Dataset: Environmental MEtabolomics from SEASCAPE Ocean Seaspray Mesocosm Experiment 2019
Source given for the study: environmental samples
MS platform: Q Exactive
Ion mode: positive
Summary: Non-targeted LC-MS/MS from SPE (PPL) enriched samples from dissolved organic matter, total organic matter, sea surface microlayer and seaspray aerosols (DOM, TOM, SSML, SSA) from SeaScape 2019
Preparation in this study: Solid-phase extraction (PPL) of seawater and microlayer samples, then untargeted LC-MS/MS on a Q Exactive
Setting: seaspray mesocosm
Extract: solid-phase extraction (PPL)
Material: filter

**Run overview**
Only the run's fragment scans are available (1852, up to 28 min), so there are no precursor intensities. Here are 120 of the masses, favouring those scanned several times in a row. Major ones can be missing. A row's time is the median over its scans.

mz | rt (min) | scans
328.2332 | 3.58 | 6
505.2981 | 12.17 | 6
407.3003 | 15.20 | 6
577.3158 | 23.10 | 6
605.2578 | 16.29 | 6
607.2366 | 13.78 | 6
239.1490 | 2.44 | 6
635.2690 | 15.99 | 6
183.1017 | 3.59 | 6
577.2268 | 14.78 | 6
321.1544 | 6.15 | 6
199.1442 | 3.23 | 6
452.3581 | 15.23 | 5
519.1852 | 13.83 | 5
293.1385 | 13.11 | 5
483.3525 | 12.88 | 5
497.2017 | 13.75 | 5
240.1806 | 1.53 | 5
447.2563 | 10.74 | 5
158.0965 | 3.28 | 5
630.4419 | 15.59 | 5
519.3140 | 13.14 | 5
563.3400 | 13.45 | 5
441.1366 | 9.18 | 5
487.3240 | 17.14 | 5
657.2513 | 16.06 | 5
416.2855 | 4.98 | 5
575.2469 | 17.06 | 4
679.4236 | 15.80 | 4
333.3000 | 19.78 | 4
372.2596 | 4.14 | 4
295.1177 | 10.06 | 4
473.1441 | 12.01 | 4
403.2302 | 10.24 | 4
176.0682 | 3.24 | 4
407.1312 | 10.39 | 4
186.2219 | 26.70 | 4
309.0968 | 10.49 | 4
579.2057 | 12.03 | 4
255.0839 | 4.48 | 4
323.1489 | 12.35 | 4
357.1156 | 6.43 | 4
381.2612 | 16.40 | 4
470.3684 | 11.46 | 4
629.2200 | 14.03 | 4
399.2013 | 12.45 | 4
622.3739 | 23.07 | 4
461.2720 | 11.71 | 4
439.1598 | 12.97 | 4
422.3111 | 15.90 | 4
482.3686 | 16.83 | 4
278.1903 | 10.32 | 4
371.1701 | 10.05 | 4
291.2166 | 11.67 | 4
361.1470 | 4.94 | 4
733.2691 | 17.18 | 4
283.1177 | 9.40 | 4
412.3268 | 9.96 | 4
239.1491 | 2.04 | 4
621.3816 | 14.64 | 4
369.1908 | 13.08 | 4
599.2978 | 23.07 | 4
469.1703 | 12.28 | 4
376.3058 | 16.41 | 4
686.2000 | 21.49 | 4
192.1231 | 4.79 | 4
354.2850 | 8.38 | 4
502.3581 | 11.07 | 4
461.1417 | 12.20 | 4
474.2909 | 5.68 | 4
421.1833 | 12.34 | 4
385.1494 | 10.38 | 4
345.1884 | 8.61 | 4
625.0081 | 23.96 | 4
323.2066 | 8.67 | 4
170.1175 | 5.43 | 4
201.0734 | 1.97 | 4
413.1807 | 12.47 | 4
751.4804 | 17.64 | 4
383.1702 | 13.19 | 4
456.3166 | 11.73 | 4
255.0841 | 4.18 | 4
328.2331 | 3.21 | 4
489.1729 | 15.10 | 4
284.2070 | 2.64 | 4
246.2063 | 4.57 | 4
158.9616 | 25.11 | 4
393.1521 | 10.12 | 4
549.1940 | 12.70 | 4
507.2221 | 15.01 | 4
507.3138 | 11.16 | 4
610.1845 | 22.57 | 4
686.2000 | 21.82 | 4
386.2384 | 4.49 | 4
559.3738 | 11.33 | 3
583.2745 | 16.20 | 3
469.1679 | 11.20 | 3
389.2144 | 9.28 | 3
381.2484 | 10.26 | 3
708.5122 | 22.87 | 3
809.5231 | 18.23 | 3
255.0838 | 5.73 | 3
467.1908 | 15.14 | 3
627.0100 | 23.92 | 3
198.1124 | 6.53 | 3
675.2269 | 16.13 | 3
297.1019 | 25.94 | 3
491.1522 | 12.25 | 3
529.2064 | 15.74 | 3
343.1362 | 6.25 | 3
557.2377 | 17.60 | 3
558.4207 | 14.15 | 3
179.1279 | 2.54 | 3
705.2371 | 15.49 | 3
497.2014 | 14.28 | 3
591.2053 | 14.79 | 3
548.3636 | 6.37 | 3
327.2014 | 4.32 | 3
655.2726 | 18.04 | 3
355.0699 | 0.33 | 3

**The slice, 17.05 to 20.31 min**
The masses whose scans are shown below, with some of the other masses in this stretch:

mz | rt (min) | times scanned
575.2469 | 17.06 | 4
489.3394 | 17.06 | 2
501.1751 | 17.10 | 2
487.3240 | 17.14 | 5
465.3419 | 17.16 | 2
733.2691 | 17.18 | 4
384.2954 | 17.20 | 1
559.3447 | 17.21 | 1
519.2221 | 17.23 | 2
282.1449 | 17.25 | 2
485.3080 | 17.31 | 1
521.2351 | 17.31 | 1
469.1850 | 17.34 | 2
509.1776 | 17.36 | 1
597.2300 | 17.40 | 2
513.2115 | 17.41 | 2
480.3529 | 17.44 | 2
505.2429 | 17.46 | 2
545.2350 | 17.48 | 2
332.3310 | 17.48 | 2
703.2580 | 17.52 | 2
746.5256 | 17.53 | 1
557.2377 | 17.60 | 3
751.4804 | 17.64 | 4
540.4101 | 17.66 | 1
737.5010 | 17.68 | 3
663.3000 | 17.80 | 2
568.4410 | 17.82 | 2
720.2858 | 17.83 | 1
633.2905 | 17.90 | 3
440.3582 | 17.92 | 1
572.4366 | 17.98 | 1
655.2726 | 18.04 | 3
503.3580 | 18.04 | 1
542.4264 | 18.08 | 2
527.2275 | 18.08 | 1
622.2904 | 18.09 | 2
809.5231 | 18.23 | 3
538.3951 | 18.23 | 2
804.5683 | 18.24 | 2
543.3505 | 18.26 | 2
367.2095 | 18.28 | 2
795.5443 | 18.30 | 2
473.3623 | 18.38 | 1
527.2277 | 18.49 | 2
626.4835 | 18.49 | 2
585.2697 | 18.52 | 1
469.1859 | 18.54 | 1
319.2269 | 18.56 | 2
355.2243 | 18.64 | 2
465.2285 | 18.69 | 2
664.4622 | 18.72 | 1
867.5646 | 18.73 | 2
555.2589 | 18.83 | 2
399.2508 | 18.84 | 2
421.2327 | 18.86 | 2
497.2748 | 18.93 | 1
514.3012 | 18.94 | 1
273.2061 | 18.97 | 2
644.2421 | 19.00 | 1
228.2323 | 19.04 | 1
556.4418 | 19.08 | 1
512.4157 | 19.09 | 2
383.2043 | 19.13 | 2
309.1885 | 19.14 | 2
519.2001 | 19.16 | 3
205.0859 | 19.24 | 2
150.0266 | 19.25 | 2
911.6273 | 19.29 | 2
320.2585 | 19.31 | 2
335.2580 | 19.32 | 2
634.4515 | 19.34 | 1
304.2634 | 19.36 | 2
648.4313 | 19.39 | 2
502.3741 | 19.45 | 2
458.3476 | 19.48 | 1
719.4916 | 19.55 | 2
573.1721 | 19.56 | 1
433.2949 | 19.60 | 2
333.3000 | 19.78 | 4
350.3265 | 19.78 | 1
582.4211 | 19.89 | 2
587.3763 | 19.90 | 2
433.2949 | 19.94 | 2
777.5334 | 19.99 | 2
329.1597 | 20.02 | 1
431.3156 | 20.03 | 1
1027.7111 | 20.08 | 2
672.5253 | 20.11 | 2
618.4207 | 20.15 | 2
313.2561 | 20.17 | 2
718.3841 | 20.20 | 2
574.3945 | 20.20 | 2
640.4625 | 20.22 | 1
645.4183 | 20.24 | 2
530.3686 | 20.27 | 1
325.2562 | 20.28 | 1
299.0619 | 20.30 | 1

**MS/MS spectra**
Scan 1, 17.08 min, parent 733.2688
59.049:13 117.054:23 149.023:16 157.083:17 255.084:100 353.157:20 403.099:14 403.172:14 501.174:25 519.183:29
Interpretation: C34H46NaO16+; most likely C34H46O16 as [M+Na]+. No structure assigned. (p = 0.82).
Fragment ions: 59.049: C3H7O+; 117.054: C5H9O3+; 149.023: C8H5O3+; 157.083: C6H14NaO3+; 255.084: C10H16NaO6+; 353.157: C16H26NaO7+; 403.099: C18H20NaO9+; 403.172: C20H28NaO7+; 519.183: C24H32NaO11+

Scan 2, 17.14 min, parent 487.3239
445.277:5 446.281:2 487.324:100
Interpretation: Ion formula C24H48NaO8+; adduct and structure open. (p = 0.99).
Fragment ions: 445.277: C21H42NaO8+ loss of C3H6; 487.324: precursor
Candidates for C24H48O8 [M+Na]+, with the chance of each: CCCCCCCCC(=O)OCCOCCOCCOCCOCCOCCOC(C)C, p=0.08; C=CCOCCOCCOCCOCCOCCOCCOCCOCCCCCCC, p=0.04; C=CCOCC(C)OCC(C)OCC(C)OCC(C)OCC(C)OCC(C)OCC(C)O (in silico), p=0.03; other, p=0.85

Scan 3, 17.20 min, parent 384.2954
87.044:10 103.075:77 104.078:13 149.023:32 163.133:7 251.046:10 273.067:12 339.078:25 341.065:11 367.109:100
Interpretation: Ion formula C18H42NO7+; adduct and structure open. A better scan would help confirm this. Some main peaks are unassigned, so the spectrum may be mixed.

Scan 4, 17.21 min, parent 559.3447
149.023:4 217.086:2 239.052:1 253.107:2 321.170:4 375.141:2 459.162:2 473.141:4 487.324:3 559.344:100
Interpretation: Formula: undetermined. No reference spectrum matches.

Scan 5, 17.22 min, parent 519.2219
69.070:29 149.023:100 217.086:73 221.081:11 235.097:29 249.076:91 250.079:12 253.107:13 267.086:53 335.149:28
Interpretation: Low-mass fragments fit 69.070 C5H9+. Candidate ion formulas, none certain: C21H36N4O9P+ 0.10. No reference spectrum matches.

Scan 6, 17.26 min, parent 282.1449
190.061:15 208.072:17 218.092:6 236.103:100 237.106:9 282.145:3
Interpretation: [M+H]+ of C13H19N3O4; best candidate, uncertain: CCOC(=O)C(=CNc1cc(C)nn1C)C(=O)OCC. (p = 0.52).
Fragment ions: 208.072: C9H10N3O3+ loss of C4H10O; 218.092: C11H12N3O2+; 236.103: C11H14N3O3+ loss of C2H6O; 282.145: precursor
Candidates for C13H19N3O4 [M+H]+, with the chance of each: CCOC(=O)C(=CNc1cc(C)nn1C)C(=O)OCC, p=0.52; CCOC(=O)C(=CNc1ccnn1CC)C(=O)OCC, p=0.06; CCOC(=O)Nc1cc(NC(=O)OCC)c(C)nc1C, p=0.05; other, p=0.37

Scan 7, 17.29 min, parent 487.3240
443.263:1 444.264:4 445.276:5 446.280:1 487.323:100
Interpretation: Ion formula C24H48NaO8+; adduct and structure open.

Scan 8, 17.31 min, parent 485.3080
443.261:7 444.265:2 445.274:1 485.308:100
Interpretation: Tentative composition C24H46NaO8+. A better scan would help confirm this. (p = 0.77).
Fragment ions: 443.261: C21H40NaO8+ loss of C3H6; 485.308: precursor

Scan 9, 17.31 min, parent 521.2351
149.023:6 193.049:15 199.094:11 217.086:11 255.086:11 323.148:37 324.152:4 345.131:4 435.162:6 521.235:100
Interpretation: Formula: undetermined. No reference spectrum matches.

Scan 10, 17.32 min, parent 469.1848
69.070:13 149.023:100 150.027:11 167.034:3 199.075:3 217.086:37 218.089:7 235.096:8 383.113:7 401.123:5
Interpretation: Tentative composition C26H29O8+. (p = 0.58).
Fragment ions: 69.070: C5H9+; 149.023: C8H5O3+; 217.086: C13H13O3+; 235.096: C13H15O4+; 383.113: C21H19O7+ loss of C5H10O; 401.123: C21H21O8+ loss of C5H8

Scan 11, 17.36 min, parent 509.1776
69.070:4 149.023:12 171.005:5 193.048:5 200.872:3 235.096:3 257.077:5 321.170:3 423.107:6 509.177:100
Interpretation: Tentative composition C26H30NaO9+. (p = 0.59).
Fragment ions: 69.070: C5H9+; 149.023: C8H5O3+; 235.096: C13H15O4+; 257.077: C13H14NaO4+; 321.170: C18H25O5+; 509.177: precursor

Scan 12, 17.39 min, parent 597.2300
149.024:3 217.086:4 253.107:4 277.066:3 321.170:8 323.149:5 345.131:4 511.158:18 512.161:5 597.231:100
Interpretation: C30H38NaO11+; most likely C30H38O11 as [M+Na]+. No structure assigned. Another ion of the same compound would help confirm this. (p = 0.76).
Fragment ions: 149.024: C8H5O3+; 217.086: C13H13O3+; 253.107: C13H17O5+; 321.170: C18H25O5+; 323.149: C17H23O6+; 345.131: C17H22NaO6+; 511.158: C25H28NaO10+ loss of C5H10O; 597.231: precursor

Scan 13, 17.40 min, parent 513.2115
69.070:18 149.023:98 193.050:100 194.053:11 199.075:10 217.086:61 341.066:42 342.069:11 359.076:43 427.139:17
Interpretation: Tentative composition C28H33O9+. (p = 0.56).
Fragment ions: 69.070: C5H9+; 149.023: C8H5O3+; 193.050: C10H9O4+; 199.075: C13H11O2+; 217.086: C13H13O3+; 341.066: C18H13O7+; 359.076: C18H15O8+; 427.139: C23H23O8+ loss of C5H10O

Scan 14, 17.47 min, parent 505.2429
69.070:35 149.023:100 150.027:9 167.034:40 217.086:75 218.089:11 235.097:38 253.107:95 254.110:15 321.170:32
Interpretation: Tentative composition C27H37O9+. (p = 0.64).
Fragment ions: 69.070: C5H9+; 149.023: C8H5O3+; 167.034: C8H7O4+; 217.086: C13H13O3+; 235.097: C13H15O4+; 253.107: C13H17O5+; 321.170: C18H25O5+

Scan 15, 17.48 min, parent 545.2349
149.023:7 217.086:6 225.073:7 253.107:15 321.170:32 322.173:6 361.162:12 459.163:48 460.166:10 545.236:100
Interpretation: C27H38NaO10+; most likely C27H38O10 as [M+Na]+. No structure assigned. (p = 0.88).
Fragment ions: 149.023: C8H5O3+; 217.086: C13H13O3+; 225.073: C9H14NaO5+; 253.107: C13H17O5+; 321.170: C18H25O5+; 361.162: C18H26NaO6+; 459.163: C22H28NaO9+ loss of C5H10O; 545.236: precursor

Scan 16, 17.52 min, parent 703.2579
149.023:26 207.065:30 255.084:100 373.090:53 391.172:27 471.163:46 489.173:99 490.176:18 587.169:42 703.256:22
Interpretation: C33H44NaO15+; most likely C33H44O15 as [M+Na]+. No structure assigned. (p = 0.81).
Fragment ions: 149.023: C8H5O3+; 207.065: C11H11O4+; 255.084: C10H16NaO6+; 373.090: C17H18NaO8+; 391.172: C19H28NaO7+; 471.163: C23H28NaO9+; 489.173: C23H30NaO10+; 703.256: precursor

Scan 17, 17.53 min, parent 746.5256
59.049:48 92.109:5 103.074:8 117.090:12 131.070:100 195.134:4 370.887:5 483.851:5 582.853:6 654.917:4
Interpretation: Low-mass fragments fit 131.070 C6H11O3+, 59.049 C3H7O+. Formula: undetermined. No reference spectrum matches.

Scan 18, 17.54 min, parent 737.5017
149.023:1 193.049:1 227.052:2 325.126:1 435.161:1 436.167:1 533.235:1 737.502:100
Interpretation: Likely PPG (12), CC(O)COC(C)COC(C)COC(C)COC(C)COC(C)COC(C)COC(C)COC(C)COC(C)COC(C)COC(C)CO (C36H74O13, [M+Na]+). (p = 0.88). Likely class: Organooxygen compounds. Another ion of the same compound would help confirm this.
Fragment ions: 149.023: C8H5O3+; 193.049: C10H9O4+; 737.502: precursor

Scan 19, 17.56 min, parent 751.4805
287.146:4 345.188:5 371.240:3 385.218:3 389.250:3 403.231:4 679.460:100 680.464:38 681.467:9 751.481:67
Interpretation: C36H72NaO14+; most likely C36H72O14 as [M+Na]+. No structure assigned. Another ion of the same compound would help confirm this. (p = 0.79).
Fragment ions: 345.188: C15H30NaO7+; 751.481: precursor

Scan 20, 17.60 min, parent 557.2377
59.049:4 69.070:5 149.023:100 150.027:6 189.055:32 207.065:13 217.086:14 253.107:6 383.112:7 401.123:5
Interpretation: Tentative composition C30H37O10+. (p = 0.65).
Fragment ions: 59.049: C3H7O+; 69.070: C5H9+; 149.023: C8H5O3+; 189.055: C11H9O3+; 207.065: C11H11O4+; 217.086: C13H13O3+; 253.107: C13H17O5+; 383.112: C21H19O7+; 401.123: C21H21O8+

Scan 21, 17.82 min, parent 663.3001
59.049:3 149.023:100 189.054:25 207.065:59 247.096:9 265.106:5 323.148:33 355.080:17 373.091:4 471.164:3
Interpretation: C34H47O13+; most likely C34H46O13 as [M+H]+. No structure assigned. (p = 0.83). Likely class: Carboxylic acids and derivatives.
Fragment ions: 149.023: C8H5O3+; 189.054: C11H9O3+; 207.065: C11H11O4+; 247.096: C14H15O4+; 265.106: C14H17O5+; 323.148: C17H23O6+; 355.080: C19H15O7+

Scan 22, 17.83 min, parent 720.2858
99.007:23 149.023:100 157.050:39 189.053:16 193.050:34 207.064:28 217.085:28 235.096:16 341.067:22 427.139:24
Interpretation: Low-mass fragments fit 157.050 C7H9O4+, 99.007 C4H3O3+. Formula: undetermined. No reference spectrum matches.

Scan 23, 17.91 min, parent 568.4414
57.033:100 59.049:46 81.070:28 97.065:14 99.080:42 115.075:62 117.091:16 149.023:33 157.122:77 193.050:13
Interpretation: C29H62NO9+; most likely C29H58O9 as [M+NH4]+. No structure assigned. (p = 0.84). Likely class: Organooxygen compounds.
Fragment ions: 57.033: C3H5O+; 59.049: C3H7O+; 81.070: C6H9+; 97.065: C6H9O+; 99.080: C6H11O+; 115.075: C6H11O2+; 117.091: C6H13O2+; 149.023: C8H5O3+; 157.122: C9H17O2+; 193.050: C10H9O4+

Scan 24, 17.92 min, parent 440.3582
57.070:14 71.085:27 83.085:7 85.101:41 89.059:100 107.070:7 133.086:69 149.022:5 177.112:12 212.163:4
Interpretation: [M+NH4]+ of C22H46O7; a weak lead is CCCCCCCCCCOCCOCCOCCOCCOCCOCCO or something close to it. (p = 0.53). Likely class: Organooxygen compounds.
Fragment ions: 57.070: C4H9+; 71.085: C5H11+; 83.085: C6H11+; 85.101: C6H13+; 89.059: C4H9O2+; 107.070: C4H11O3+; 133.086: C6H13O3+; 177.112: C8H17O4+
Candidates for C22H46O7 [M+NH4]+, with the chance of each: CCCCCCCCCCOCCOCCOCCOCCOCCOCCO, p=0.48; CC(C)CCCCCCCOCCOCCOCCOCCOCCOCCO, p=0.06; other, p=0.46

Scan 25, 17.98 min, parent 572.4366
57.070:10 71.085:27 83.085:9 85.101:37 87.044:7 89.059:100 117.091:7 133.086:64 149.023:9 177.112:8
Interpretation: [M+NH4]+ of C28H58O10; a weak lead is CCCCCCCCCCOCCOCCOCCOCCOCCOCCOCCOCCOCCO or something close to it. (p = 0.53). Likely class: Organooxygen compounds.
Fragment ions: 57.070: C4H9+; 71.085: C5H11+; 83.085: C6H11+; 85.101: C6H13+; 87.044: C4H7O2+; 89.059: C4H9O2+; 117.091: C6H13O2+; 133.086: C6H13O3+; 149.023: C8H5O3+; 177.112: C8H17O4+
Candidates for C28H58O10 [M+NH4]+, with the chance of each: CCCCCCCCCCOCCOCCOCCOCCOCCOCCOCCOCCOCCO, p=0.44; CC(C)CCCCCCCOCCOCCOCCOCCOCCOCCOCCOCCOCCO, p=0.04; other, p=0.52

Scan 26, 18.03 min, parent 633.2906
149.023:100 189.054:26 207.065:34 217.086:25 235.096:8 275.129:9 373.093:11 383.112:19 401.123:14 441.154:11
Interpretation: Tentative composition C33H45O12+. (p = 0.58).
Fragment ions: 149.023: C8H5O3+; 189.054: C11H9O3+; 207.065: C11H11O4+; 217.086: C13H13O3+; 235.096: C13H15O4+; 383.112: C21H19O7+; 401.123: C21H21O8+; 441.154: C24H25O8+

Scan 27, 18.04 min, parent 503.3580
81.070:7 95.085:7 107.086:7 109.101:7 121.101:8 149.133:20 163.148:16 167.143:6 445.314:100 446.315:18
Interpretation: Low-mass fragments fit 167.143 C11H19O+, 163.148 C12H19+, 149.133 C11H17+, 121.101 C9H13+, 109.101 C8H13+, 107.086 C8H11+, 95.085 C7H11+, 81.070 C6H9+. Formula: undetermined. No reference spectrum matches.

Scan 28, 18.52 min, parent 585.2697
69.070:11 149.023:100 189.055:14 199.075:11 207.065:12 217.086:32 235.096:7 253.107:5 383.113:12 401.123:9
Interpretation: Candidate ion formulas, none certain: C32H41O10+ 0.88. Assuming C32H41O10+: assigned product ions: 401.123 C21H21O8+, 383.113 C21H19O7+, 253.107 C13H17O5+, 235.096 C13H15O4+, 217.086 C13H13O3+, 207.065 C11H11O4+, 199.075 C13H11O2+, 189.055 C11H9O3+, 149.023 C8H5O3+, 69.070 C5H9+. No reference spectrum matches.

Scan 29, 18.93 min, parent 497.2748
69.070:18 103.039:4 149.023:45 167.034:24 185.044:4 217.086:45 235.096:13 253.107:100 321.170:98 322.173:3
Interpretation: Tentative composition C26H41O9+. Another ion of the same compound would help confirm this. (p = 0.72).
Fragment ions: 69.070: C5H9+; 103.039: C4H7O3+; 149.023: C8H5O3+; 167.034: C8H7O4+; 217.086: C13H13O3+; 235.096: C13H15O4+; 253.107: C13H17O5+; 321.170: C18H25O5+

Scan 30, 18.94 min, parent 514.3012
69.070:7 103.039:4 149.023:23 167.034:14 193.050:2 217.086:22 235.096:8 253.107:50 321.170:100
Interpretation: C26H44NO9+; most likely C26H40O9 as [M+NH4]+. No structure assigned. (p = 0.73).
Fragment ions: 69.070: C5H9+; 149.023: C8H5O3+; 167.034: C8H7O4+; 217.086: C13H13O3+; 235.096: C13H15O4+; 253.107: C13H17O5+; 321.170: C18H25O5+

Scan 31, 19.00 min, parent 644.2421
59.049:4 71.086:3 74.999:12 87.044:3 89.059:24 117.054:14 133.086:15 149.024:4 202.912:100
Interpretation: Low-mass fragments fit 133.086 C6H13O3+, 117.054 C5H9O3+, 89.059 C4H9O2+. Formula: undetermined. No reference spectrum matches.

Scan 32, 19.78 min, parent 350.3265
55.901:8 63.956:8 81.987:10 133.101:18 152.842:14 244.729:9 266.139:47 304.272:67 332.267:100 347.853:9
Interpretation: Tentative composition C19H44NO4+. A better scan would help confirm this.

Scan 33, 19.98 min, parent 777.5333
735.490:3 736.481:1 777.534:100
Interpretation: Tentative composition C39H78NaO13+. Another ion of the same compound would help confirm this.

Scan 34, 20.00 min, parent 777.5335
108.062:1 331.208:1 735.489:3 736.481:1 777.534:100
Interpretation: Tentative composition C39H78NaO13+. Another ion of the same compound would help confirm this.

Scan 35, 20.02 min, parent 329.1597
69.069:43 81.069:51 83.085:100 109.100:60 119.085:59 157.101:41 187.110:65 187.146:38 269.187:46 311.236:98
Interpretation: Tentative composition C16H25O7+. (p = 0.64).
Fragment ions: 69.069: C5H9+; 81.069: C6H9+; 83.085: C6H11+; 109.100: C8H13+; 119.085: C9H11+; 157.101: C12H13+

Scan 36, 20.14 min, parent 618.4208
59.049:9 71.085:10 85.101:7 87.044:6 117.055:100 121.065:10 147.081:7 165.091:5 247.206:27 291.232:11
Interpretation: [M+NH4]+ of C32H56O10; a weak lead is CCCCCCCCCc1ccc(OCCOCCOCCOCCOCCOCCOCCOCC(=O)OC)cc1 or something close to it. (p = 0.53).
Fragment ions: 59.049: C3H7O+; 71.085: C5H11+; 85.101: C6H13+; 87.044: C4H7O2+; 117.055: C5H9O3+; 121.065: C8H9O+; 147.081: C10H11O+; 165.091: C10H13O2+; 247.206: C17H27O+; 291.232: C19H31O2+
Candidates for C32H56O10 [M+NH4]+, with the chance of each: CCCCCCCCCc1ccc(OCCOCCOCCOCCOCCOCCOCCOCC(=O)OC)cc1, p=0.35; CCCCCCCCCc1ccc(OCCOCCOCCOCCOCCOCCOCCOCCC(=O)O)cc1, p=0.07; other, p=0.58

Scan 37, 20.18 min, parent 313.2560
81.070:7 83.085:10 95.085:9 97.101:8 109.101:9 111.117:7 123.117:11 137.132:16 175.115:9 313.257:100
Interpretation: Tentative composition C19H37OS+. (p = 0.85).
Fragment ions: 81.070: C6H9+; 83.085: C6H11+; 95.085: C7H11+; 97.101: C7H13+; 109.101: C8H13+; 111.117: C8H15+; 123.117: C9H15+; 137.132: C10H17+; 175.115: C9H19OS+; 313.257: precursor

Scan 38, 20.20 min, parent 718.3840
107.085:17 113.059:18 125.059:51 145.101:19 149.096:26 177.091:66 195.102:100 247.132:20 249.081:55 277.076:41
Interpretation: Low-mass fragments fit 149.096 C10H13O+, 145.101 C11H13+, 125.059 C7H9O2+, 113.059 C6H9O2+, 107.085 C8H11+. Formula: undetermined. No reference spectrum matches.

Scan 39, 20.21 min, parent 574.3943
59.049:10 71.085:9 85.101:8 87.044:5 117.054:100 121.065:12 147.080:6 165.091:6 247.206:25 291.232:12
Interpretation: [M+NH4]+ of C30H52O9; a weak lead is CCCCCCCCCc1ccc(OCCOCCOCCOCCOCCOCCOCC(=O)OC)cc1 or something close to it. (p = 0.53).
Fragment ions: 59.049: C3H7O+; 71.085: C5H11+; 85.101: C6H13+; 87.044: C4H7O2+; 117.054: C5H9O3+; 121.065: C8H9O+; 147.080: C10H11O+; 165.091: C10H13O2+; 247.206: C17H27O+; 291.232: C19H31O2+
Candidates for C30H52O9 [M+NH4]+, with the chance of each: CCCCCCCCCc1ccc(OCCOCCOCCOCCOCCOCCOCC(=O)OC)cc1, p=0.41; CCCCCCCCCc1ccc(OCCOCCOCCOCCOCCOCCOCCC(=O)O)cc1, p=0.19; other, p=0.40

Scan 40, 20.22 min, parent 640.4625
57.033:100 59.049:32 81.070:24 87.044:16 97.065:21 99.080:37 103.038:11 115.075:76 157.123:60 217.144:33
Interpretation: Low-mass fragments fit 157.123 C9H17O2+, 115.075 C6H11O2+, 99.080 C6H11O+, 97.065 C6H9O+, 87.044 C4H7O2+, 81.070 C6H9+, 59.049 C3H7O+, 57.033 C3H5O+. Candidate ion formulas, none certain: C32H66NO11+ 0.42. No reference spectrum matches.

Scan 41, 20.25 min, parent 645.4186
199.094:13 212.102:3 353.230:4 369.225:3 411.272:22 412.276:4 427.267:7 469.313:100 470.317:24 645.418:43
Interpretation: Formula: undetermined. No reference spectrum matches.

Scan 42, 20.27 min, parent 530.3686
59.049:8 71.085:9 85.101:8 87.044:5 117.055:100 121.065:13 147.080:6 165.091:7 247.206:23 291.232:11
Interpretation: [M+NH4]+ of C28H48O8; a weak lead is CCCCCCCCCc1ccc(OCCOCCOCCOCCOCCOCC(=O)OC)cc1 or something close to it. (p = 0.51).
Fragment ions: 59.049: C3H7O+; 71.085: C5H11+; 85.101: C6H13+; 87.044: C4H7O2+; 117.055: C5H9O3+; 121.065: C8H9O+; 147.080: C10H11O+; 165.091: C10H13O2+; 247.206: C17H27O+; 291.232: C19H31O2+
Candidates for C28H48O8 [M+NH4]+, with the chance of each: CCCCCCCCCc1ccc(OCCOCCOCCOCCOCCOCC(=O)OC)cc1, p=0.27; CCCCCCC(C)(C)c1ccc(OCCOCCOCCOCCOCCOCC(=O)OC)cc1 (in silico), p=0.09; other, p=0.64

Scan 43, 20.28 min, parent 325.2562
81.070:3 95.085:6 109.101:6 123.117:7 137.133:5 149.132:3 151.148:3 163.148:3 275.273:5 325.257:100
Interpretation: Tentative composition C20H37OS+. (p = 0.53).
Fragment ions: 81.070: C6H9+; 95.085: C7H11+; 109.101: C8H13+; 123.117: C9H15+; 137.133: C10H17+; 149.132: C11H17+; 151.148: C11H19+; 163.148: C12H19+; 275.273: C20H35+ loss of H2OS; 325.257: precursor

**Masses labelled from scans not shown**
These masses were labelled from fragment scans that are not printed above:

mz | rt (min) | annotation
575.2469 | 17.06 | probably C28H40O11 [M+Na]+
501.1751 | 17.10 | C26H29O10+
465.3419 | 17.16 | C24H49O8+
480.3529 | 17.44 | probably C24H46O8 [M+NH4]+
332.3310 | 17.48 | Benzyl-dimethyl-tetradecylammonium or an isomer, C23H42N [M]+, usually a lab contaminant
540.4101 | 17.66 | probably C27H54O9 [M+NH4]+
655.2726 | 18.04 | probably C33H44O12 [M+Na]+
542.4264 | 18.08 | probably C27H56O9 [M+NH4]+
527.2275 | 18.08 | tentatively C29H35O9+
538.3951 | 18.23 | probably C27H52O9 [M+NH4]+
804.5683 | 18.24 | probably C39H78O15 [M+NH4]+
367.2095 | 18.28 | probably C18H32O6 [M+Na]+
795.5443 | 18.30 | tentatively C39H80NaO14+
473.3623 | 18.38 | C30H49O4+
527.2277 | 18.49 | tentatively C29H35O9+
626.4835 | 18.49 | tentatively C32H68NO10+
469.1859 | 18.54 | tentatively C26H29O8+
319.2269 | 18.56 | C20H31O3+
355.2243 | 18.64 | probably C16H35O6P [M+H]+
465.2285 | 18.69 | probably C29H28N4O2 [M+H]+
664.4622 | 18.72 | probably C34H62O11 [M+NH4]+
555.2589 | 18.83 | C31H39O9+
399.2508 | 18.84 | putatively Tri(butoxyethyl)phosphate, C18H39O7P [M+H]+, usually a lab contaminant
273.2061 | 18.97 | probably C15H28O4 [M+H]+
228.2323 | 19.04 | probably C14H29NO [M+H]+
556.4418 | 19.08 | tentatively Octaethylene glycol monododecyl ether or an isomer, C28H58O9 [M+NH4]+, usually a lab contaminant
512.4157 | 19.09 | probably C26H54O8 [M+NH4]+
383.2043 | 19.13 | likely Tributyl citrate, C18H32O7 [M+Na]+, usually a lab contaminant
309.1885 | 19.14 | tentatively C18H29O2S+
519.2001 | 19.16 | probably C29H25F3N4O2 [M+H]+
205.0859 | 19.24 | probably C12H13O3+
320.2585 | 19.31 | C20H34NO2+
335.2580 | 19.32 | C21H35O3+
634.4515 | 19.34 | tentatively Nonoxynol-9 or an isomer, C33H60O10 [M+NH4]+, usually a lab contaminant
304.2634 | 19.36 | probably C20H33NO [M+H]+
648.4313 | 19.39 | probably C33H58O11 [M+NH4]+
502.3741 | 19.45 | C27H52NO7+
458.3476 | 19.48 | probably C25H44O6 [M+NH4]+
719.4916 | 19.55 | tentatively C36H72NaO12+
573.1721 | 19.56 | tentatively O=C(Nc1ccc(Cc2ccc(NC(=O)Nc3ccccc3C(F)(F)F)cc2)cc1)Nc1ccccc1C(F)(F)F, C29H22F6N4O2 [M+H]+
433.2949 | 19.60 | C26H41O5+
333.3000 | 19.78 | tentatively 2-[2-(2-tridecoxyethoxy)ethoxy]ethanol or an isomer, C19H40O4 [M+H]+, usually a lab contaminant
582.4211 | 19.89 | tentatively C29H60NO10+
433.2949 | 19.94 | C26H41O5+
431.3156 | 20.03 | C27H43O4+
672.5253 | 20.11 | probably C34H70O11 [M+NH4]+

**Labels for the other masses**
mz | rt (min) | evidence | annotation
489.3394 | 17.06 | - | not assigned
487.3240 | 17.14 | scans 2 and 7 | C24H48NaO8+
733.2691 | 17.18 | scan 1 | probably C34H46O16 [M+Na]+
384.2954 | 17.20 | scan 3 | probably C18H42NO7+ (the spectrum may be mixed)
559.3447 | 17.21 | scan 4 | not assigned
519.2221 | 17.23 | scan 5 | not assigned
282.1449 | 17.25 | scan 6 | tentatively CCOC(=O)C(=CNc1cc(C)nn1C)C(=O)OCC, C13H19N3O4 [M+H]+
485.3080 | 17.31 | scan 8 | tentatively C24H46NaO8+
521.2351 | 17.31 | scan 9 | not assigned
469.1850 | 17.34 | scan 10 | tentatively C26H29O8+
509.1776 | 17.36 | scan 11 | tentatively C26H30NaO9+
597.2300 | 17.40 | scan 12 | probably C30H38O11 [M+Na]+
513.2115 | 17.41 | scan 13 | tentatively C28H33O9+
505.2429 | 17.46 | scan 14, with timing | probably [M+H-H2O]+ of the molecule that gives 545.2350 (C27H38O10)
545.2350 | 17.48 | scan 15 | probably C27H38O10 [M+Na]+
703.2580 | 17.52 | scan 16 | probably C33H44O15 [M+Na]+
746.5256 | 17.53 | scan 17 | not assigned
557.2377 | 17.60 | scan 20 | tentatively C30H37O10+
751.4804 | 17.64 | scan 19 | probably C36H72O14 [M+Na]+
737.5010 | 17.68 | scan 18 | likely PPG (12), C36H74O13 [M+Na]+, usually a lab contaminant
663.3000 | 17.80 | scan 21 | probably C34H46O13 [M+H]+
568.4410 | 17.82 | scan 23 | probably C29H58O9 [M+NH4]+
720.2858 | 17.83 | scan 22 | not assigned
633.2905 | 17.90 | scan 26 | tentatively C33H45O12+
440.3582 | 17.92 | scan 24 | tentatively CCCCCCCCCCOCCOCCOCCOCCOCCOCCO or an isomer, C22H46O7 [M+NH4]+, usually a lab contaminant
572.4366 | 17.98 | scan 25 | tentatively CCCCCCCCCCOCCOCCOCCOCCOCCOCCOCCOCCOCCO or an isomer, C28H58O10 [M+NH4]+, usually a lab contaminant
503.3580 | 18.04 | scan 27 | not assigned
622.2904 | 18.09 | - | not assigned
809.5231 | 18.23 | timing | probably [M+Na]+ of the molecule that gives 804.5683 (C39H78O15)
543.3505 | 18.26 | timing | probably [M+Na]+ of the molecule that gives 538.3951 (C27H52O9)
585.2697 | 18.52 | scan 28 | not assigned
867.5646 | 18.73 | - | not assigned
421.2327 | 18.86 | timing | probably [M+Na]+ of the molecule that gives 399.2508 (putatively Tri(butoxyethyl)phosphate), usually a lab contaminant
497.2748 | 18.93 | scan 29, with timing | probably [M+H]+ of the molecule that gives 514.3012 (C26H40O9)
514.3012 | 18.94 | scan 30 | probably C26H40O9 [M+NH4]+
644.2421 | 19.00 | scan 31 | not assigned
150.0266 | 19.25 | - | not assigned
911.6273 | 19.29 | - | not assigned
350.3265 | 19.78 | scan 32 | tentatively C19H44NO4+
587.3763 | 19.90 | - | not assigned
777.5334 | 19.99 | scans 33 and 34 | tentatively C39H78NaO13+
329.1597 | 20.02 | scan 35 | tentatively C16H25O7+
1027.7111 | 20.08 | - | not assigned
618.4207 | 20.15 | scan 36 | tentatively CCCCCCCCCc1ccc(OCCOCCOCCOCCOCCOCCOCCOCC(=O)OC)cc1 or an isomer, C32H56O10 [M+NH4]+, usually a lab contaminant
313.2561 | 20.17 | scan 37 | tentatively C19H37OS+
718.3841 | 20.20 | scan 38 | not assigned
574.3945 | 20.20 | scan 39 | tentatively CCCCCCCCCc1ccc(OCCOCCOCCOCCOCCOCCOCC(=O)OC)cc1 or an isomer, C30H52O9 [M+NH4]+, usually a lab contaminant
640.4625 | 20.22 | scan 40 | not assigned
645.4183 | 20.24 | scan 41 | not assigned
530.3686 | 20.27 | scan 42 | tentatively CCCCCCCCCc1ccc(OCCOCCOCCOCCOCCOCC(=O)OC)cc1 or an isomer, C28H48O8 [M+NH4]+, usually a lab contaminant
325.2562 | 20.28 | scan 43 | tentatively C20H37OS+
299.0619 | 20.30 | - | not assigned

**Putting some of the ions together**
- At 17.48 min, 2 masses probably come from one molecule, C27H38O10: 545.2350 [M+Na]+ and 505.2429 [M+H-H2O]+.
- At 18.23 min, 2 masses probably come from one molecule, C27H52O9: 538.3951 [M+NH4]+ and 543.3505 [M+Na]+.
- At 18.24 min, 2 masses probably come from one molecule, C39H78O15: 804.5683 [M+NH4]+ and 809.5231 [M+Na]+.
- At 18.84 min, 2 masses probably come from one molecule, putatively Tri(butoxyethyl)phosphate (C18H39O7P), usually a lab contaminant: 399.2508 [M+H]+ and 421.2327 [M+Na]+.
- At 18.94 min, 2 masses probably come from one molecule, C26H40O9: 514.3012 [M+NH4]+ and 497.2748 [M+H]+.